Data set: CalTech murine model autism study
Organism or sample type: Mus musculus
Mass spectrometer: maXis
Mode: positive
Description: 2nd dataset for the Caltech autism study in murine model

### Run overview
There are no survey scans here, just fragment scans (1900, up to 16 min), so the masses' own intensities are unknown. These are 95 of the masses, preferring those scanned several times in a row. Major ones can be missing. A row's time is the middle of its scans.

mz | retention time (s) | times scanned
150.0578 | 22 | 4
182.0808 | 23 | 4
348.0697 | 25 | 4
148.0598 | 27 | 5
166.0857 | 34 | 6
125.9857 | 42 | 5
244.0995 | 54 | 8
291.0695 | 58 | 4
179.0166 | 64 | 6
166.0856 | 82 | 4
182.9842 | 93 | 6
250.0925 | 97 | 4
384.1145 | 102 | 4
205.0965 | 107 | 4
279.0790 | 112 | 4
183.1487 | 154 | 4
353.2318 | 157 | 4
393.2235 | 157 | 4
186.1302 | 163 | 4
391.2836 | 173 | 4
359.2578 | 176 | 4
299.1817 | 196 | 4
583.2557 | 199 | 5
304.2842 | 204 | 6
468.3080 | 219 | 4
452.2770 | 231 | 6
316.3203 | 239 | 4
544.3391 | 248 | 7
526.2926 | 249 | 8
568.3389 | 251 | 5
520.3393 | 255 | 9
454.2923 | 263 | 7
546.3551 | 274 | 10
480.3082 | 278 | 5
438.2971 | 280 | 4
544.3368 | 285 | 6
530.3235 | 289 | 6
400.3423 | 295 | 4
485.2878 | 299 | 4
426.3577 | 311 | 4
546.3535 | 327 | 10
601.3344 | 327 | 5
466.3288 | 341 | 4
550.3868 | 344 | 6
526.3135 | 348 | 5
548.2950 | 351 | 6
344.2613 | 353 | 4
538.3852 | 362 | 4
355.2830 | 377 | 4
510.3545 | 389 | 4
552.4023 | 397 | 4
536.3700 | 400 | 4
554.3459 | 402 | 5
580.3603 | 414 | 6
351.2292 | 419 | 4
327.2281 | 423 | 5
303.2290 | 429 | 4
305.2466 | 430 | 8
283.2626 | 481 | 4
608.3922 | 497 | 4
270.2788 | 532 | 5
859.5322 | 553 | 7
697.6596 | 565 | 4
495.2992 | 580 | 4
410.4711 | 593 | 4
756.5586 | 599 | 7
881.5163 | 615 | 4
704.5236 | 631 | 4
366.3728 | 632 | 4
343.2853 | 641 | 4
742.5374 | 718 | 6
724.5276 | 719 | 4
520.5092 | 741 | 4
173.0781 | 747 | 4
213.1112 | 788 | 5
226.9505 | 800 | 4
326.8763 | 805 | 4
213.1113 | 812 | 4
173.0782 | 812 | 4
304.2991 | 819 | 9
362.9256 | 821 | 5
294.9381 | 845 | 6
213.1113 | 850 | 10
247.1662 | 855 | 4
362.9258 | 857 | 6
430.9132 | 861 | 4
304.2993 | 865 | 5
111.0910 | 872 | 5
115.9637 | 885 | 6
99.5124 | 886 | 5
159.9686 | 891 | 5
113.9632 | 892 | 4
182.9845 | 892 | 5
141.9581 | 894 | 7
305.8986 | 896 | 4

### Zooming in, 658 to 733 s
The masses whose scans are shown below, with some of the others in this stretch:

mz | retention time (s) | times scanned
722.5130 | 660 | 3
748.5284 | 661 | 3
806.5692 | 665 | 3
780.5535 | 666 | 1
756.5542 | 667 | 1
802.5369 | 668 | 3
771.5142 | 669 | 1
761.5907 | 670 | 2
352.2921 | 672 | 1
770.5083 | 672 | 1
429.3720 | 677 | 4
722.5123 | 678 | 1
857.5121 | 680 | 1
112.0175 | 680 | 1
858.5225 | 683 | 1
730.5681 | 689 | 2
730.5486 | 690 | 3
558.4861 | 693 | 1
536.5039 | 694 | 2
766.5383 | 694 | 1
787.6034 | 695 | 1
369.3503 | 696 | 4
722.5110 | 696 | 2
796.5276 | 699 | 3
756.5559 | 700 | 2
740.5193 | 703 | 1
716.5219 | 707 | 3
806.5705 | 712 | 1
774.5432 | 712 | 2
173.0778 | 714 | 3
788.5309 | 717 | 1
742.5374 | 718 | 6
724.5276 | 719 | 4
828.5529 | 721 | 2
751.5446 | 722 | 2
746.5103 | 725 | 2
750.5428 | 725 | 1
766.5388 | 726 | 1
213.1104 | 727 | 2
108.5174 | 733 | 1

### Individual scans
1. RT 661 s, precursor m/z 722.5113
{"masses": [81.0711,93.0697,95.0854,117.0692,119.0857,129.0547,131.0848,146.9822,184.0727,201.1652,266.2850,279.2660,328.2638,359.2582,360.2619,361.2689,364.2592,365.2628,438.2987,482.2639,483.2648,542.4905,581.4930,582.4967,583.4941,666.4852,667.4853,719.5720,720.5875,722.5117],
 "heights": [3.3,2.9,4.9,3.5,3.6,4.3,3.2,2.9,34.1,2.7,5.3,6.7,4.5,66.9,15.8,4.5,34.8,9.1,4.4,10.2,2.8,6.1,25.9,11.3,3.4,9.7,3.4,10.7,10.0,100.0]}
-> Composition C41H73NO7P+; not identified further. Estimated probability 1.00. Class: Glycerophospholipids.
Fragment ions:
  93.0697: C7H9+
  95.0854: C7H11+
  117.0692: C9H9+
  119.0857: C9H11+
  129.0547: C6H9O3+
  131.0848: C10H11+
  184.0727: C5H15NO4P+
  266.2850: C18H36N+
  279.2660: C19H35O+
  328.2638: C22H34NO+
  359.2582: C23H35O3+
  364.2592: C18H39NO4P+
  438.2987: C21H45NO6P+
  482.2639: C25H41NO6P+
  542.4905: C36H64NO2+
  581.4930: C39H65O3+
  666.4852: C38H69NO6P+
  722.5117: C41H73NO7P+ precursor

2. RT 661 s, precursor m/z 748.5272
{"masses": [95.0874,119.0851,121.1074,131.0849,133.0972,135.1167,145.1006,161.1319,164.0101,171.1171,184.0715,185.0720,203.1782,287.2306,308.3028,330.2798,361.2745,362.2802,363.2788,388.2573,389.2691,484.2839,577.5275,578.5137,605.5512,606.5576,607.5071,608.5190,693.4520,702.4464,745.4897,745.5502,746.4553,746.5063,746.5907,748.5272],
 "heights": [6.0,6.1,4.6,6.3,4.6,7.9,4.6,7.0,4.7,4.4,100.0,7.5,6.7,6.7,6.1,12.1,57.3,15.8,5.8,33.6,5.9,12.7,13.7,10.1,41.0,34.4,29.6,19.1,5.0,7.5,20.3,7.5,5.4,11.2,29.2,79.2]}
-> Composition C43H75NO7P+; not identified further. Estimated probability 0.97. Class: Glycerophospholipids.
Fragment ions:
  119.0851: C9H11+
  131.0849: C10H11+
  135.1167: C10H15+
  145.1006: C11H13+
  161.1319: C12H17+
  164.0101: C4H7NO4P+
  171.1171: C13H15+
  184.0715: C5H15NO4P+
  203.1782: C15H23+
  330.2798: C22H36NO+
  361.2745: C23H37O3+
  388.2573: C20H39NO4P+
  389.2691: C24H37O4+
  484.2839: C25H43NO6P+
  578.5137: C36H68NO4+
  605.5512: C39H73O4+
  606.5576: C42H72NO+
  607.5071: C41H67O3+
  748.5272: C43H75NO7P+ precursor

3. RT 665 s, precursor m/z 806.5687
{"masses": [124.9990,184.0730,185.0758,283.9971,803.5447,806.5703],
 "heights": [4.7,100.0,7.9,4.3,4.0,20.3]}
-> Likely formula C46H80NO8P ([M+H]+, ion C46H81NO8P+). Estimated probability 0.91. Class: Glycerophospholipids.
Fragment ions:
  124.9990: C2H6O4P+
  184.0730: C5H15NO4P+
  806.5703: C46H81NO8P+ precursor

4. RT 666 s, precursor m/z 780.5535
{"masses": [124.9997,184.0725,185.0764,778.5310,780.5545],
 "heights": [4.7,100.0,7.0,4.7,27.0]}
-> Level 3: PC 36:5 | C44H78NO8P | [M+H]+.
Fragment ions:
  124.9997: C2H6O4P+
  184.0725: C5H15NO4P+
  780.5545: C44H79NO8P+ precursor

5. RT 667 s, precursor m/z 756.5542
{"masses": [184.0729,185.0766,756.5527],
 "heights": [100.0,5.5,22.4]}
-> PC 34:3, C42H78NO8P, [M+H]+; phosphatidylcholine by its class-specific fragments.
Fragment ions:
  184.0729: C5H15NO4P+
  756.5527: C42H79NO8P+ precursor

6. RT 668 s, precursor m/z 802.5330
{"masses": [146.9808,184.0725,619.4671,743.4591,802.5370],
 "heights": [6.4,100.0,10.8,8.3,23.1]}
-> Appears at about the same time as scan 4, and together they fit one molecule, C44H78NO8P, as [M+H]+ there and [M+Na]+ here. The ion is then C44H78NNaO8P+.
Fragment ions:
  146.9808: C2H5NaO4P+
  743.4591: C41H69NaO8P+
  802.5370: C44H78NNaO8P+ precursor

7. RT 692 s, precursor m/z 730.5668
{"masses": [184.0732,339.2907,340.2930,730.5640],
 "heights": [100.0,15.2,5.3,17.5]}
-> Best ion formula, uncertain: C41H81NO7P+.
Fragment ions:
  184.0732: C5H15NO4P+

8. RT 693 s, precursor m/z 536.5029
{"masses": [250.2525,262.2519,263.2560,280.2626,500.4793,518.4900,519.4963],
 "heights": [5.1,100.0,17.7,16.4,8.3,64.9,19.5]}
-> Likely formula C34H65NO3 ([M+H]+, ion C34H66NO3+). Estimated probability 0.97.
Fragment ions:
  250.2525: C17H32N+
  262.2519: C18H32N+
  280.2626: C18H34NO+
  500.4793: C34H62NO+
  518.4900: C34H64NO2+

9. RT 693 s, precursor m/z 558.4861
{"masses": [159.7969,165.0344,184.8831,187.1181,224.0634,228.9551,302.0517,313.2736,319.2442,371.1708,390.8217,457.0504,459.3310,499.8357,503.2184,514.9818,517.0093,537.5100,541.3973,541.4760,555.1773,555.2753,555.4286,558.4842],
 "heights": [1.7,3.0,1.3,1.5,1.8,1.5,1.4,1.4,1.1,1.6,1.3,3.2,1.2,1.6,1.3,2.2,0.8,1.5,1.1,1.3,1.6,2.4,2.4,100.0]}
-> Elutes with scan 8, and together they fit one molecule, C34H65NO3, as [M+H]+ there and [M+Na]+ here. The ion is then C34H65NNaO3+.

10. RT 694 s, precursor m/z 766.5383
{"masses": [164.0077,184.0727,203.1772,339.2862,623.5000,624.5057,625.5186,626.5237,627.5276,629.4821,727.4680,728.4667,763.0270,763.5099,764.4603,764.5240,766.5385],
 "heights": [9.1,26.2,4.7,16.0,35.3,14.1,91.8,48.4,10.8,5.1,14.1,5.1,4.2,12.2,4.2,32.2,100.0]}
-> Composition C43H77NO8P+; not identified further. Estimated probability 0.99. Class: Glycerophospholipids.
Fragment ions:
  184.0727: C5H15NO4P+
  339.2862: C21H39O3+
  625.5186: C41H69O4+
  626.5237: C37H73NO4P+
  766.5385: C43H77NO8P+ precursor

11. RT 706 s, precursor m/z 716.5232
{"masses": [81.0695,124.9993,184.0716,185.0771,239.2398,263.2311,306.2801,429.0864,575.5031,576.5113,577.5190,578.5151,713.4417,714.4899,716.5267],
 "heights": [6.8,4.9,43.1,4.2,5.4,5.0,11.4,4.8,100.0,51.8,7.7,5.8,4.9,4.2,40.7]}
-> Composition C39H75NO8P+; not identified further. Estimated probability 1.00. Class: Glycerophospholipids.
Fragment ions:
  81.0695: C6H9+
  124.9993: C2H6O4P+
  184.0716: C5H15NO4P+
  306.2801: C20H36NO+
  575.5031: C37H67O4+
  576.5113: C33H71NO4P+
  577.5190: C37H69O4+
  716.5267: C39H75NO8P+ precursor

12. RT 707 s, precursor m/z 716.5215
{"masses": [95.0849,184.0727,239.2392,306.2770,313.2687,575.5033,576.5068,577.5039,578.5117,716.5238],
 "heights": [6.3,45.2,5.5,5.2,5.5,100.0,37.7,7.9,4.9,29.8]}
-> Composition C39H75NO8P+; not identified further. Estimated probability 0.99. Class: Glycerophospholipids.
Fragment ions:
  95.0849: C7H11+
  184.0727: C5H15NO4P+
  306.2770: C20H36NO+
  575.5033: C37H67O4+
  578.5117: C36H68NO4+
  716.5238: C39H75NO8P+ precursor

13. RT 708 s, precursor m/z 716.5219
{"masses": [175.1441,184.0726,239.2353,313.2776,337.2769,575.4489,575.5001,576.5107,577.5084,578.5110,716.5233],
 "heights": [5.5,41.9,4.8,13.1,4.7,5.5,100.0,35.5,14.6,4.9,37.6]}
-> Composition C39H75NO8P+; not identified further. Estimated probability 1.00. Class: Glycerophospholipids.
Fragment ions:
  184.0726: C5H15NO4P+
  239.2353: C16H31O+
  313.2776: C22H35N+•
  575.5001: C37H67O4+
  576.5107: C33H71NO4P+
  716.5233: C39H75NO8P+ precursor

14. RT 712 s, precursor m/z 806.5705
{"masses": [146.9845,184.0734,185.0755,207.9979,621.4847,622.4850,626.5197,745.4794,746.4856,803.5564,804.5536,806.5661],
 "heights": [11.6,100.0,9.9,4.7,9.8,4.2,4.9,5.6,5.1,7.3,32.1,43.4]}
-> Likely formula C46H80NO8P ([M+H]+, ion C46H81NO8P+). Estimated probability 0.90.
Fragment ions:
  146.9845: C4H4O4P+
  184.0734: C5H15NO4P+
  806.5661: C46H81NO8P+ precursor

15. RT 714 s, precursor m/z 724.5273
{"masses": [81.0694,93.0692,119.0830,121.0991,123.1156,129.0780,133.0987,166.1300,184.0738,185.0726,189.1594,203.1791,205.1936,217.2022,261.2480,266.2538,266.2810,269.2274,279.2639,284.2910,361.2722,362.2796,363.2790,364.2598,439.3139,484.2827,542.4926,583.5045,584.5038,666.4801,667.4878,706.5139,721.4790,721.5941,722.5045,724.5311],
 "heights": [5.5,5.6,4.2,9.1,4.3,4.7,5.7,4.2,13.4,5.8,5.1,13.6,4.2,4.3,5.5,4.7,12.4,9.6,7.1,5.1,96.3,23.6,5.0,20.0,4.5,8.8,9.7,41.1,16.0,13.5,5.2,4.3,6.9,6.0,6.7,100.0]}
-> Composition C41H75NO7P+; not identified further. Estimated probability 0.99. Class: Glycerophospholipids.
Fragment ions:
  81.0694: C6H9+
  93.0692: C7H9+
  123.1156: C9H15+
  184.0738: C5H15NO4P+
  203.1791: C15H23+
  205.1936: C15H25+
  269.2274: C20H29+
  361.2722: C23H37O3+
  362.2796: C19H41NO3P+
  364.2598: C18H39NO4P+
  439.3139: C22H48O6P+
  484.2827: C25H43NO6P+
  542.4926: C36H64NO2+
  583.5045: C39H67O3+
  584.5038: C38H66NO3+
  666.4801: C38H69NO6P+
  706.5139: C41H73NO6P+
  724.5311: C41H75NO7P+ precursor

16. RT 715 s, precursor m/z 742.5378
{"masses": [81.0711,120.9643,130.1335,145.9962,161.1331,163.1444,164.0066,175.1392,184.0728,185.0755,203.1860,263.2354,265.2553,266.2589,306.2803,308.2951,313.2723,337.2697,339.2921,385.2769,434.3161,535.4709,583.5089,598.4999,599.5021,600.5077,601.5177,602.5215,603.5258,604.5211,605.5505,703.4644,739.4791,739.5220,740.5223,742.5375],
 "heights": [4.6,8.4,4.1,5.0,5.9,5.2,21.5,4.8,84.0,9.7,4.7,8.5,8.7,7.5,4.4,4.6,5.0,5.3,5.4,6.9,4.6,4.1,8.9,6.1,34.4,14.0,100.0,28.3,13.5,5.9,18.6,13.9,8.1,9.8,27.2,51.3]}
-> Composition C41H77NO8P+; not identified further. Estimated probability 0.99.
Fragment ions:
  161.1331: C12H17+
  184.0728: C5H15NO4P+
  263.2354: C18H31O+
  306.2803: C20H36NO+
  308.2951: C20H38NO+
  313.2723: C19H37O3+
  535.4709: C34H63O4+
  583.5089: C39H67O3+
  599.5021: C39H67O4+
  601.5177: C39H69O4+
  605.5505: C39H73O4+
  742.5375: C41H77NO8P+ precursor

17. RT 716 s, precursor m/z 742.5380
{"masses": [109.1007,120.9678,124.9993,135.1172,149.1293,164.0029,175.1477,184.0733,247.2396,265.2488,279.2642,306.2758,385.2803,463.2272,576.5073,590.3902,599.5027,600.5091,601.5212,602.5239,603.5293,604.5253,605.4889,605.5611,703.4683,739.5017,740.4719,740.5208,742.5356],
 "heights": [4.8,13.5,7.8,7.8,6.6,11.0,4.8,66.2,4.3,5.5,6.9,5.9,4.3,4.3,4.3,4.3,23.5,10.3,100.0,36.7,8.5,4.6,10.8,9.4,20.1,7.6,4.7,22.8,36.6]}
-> Composition C41H77NO8P+; not identified further. Estimated probability 0.99. Class: Glycerophospholipids.
Fragment ions:
  109.1007: C8H13+
  120.9678: C2H2O4P+
  124.9993: C2H6O4P+
  135.1172: C10H15+
  175.1477: C13H19+
  184.0733: C5H15NO4P+
  247.2396: C18H31+
  576.5073: C33H71NO4P+
  599.5027: C39H67O4+
  600.5091: C35H71NO4P+
  601.5212: C39H69O4+
  605.4889: C34H70O6P+
  742.5356: C41H77NO8P+ precursor

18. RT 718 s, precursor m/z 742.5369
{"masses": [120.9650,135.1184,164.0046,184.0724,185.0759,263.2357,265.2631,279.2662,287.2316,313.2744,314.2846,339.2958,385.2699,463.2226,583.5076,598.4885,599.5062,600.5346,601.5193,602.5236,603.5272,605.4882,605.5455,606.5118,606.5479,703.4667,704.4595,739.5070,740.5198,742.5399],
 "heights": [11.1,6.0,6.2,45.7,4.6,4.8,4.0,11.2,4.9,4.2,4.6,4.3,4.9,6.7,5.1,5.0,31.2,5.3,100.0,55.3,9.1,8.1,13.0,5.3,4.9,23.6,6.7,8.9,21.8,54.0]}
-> Composition C41H77NO8P+; not identified further. Estimated probability 0.99. Class: Glycerophospholipids.
Fragment ions:
  184.0724: C5H15NO4P+
  263.2357: C18H31O+
  279.2662: C19H35O+
  313.2744: C19H37O3+
  314.2846: C22H36N+
  583.5076: C39H67O3+
  599.5062: C39H67O4+
  600.5346: C39H70NO3+
  601.5193: C39H69O4+
  602.5236: C35H73NO4P+
  605.4882: C34H70O6P+
  605.5455: C39H73O4+
  742.5399: C41H77NO8P+ precursor

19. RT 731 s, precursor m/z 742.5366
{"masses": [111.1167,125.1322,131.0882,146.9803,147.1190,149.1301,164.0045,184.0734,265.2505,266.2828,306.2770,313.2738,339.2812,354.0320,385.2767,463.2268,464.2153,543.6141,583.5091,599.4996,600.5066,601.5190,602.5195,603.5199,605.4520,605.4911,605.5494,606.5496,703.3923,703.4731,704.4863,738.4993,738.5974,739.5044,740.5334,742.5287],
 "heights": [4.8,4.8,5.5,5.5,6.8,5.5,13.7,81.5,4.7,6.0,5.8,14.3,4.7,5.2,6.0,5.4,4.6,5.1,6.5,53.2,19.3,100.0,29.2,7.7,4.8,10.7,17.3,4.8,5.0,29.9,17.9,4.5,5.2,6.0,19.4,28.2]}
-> Composition C41H77NO8P+; not identified further. Estimated probability 0.99. Class: Glycerophospholipids.
Fragment ions:
  111.1167: C8H15+
  125.1322: C9H17+
  184.0734: C5H15NO4P+
  265.2505: C18H33O+
  266.2828: C18H36N+
  306.2770: C20H36NO+
  313.2738: C19H37O3+
  583.5091: C39H67O3+
  599.4996: C39H67O4+
  600.5066: C35H71NO4P+
  601.5190: C39H69O4+
  605.4911: C34H70O6P+
  605.5494: C39H73O4+
  742.5287: C41H77NO8P+ precursor

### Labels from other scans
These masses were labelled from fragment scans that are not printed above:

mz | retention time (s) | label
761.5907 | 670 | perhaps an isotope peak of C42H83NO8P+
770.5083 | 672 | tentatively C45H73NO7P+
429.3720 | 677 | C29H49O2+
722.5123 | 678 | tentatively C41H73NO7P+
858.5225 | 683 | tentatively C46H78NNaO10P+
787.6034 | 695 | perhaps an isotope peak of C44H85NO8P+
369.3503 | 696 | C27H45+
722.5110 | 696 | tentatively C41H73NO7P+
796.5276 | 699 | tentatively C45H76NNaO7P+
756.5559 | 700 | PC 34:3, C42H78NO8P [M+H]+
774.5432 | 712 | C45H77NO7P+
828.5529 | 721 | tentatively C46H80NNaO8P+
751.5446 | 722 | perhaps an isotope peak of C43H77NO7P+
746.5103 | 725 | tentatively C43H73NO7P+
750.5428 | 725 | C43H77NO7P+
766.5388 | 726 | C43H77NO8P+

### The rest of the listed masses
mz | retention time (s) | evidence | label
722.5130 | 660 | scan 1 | C41H73NO7P+
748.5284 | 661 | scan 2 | C43H75NO7P+
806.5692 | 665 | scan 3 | probably C46H80NO8P [M+H]+
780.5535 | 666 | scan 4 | PC 36:5, C44H78NO8P [M+H]+
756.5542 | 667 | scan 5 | PC 34:3, C42H78NO8P [M+H]+
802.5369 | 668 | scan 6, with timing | probably [M+Na]+ of the molecule that gives 780.5535 (PC 36:5)
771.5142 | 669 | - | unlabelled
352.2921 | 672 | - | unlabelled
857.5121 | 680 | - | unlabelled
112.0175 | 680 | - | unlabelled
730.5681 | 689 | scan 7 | tentatively C41H81NO7P+
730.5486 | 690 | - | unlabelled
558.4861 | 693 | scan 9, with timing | probably [M+Na]+ of the molecule that gives 536.5039 (C34H65NO3)
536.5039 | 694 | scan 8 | probably C34H65NO3 [M+H]+
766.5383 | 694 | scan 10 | C43H77NO8P+
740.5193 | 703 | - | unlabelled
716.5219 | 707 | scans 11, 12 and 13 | C39H75NO8P+
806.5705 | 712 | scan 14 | probably C46H80NO8P [M+H]+
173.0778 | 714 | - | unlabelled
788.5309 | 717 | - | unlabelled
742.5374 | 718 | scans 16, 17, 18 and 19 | C41H77NO8P+
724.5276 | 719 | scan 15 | C41H75NO7P+
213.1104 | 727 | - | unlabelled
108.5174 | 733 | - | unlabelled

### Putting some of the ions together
- At 666 s, 2 masses probably come from one molecule, PC 36:5 (C44H78NO8P): 780.5535 [M+H]+ and 802.5369 [M+Na]+.
- At 694 s, 2 masses probably come from one molecule, C34H65NO3: 536.5039 [M+H]+ and 558.4861 [M+Na]+.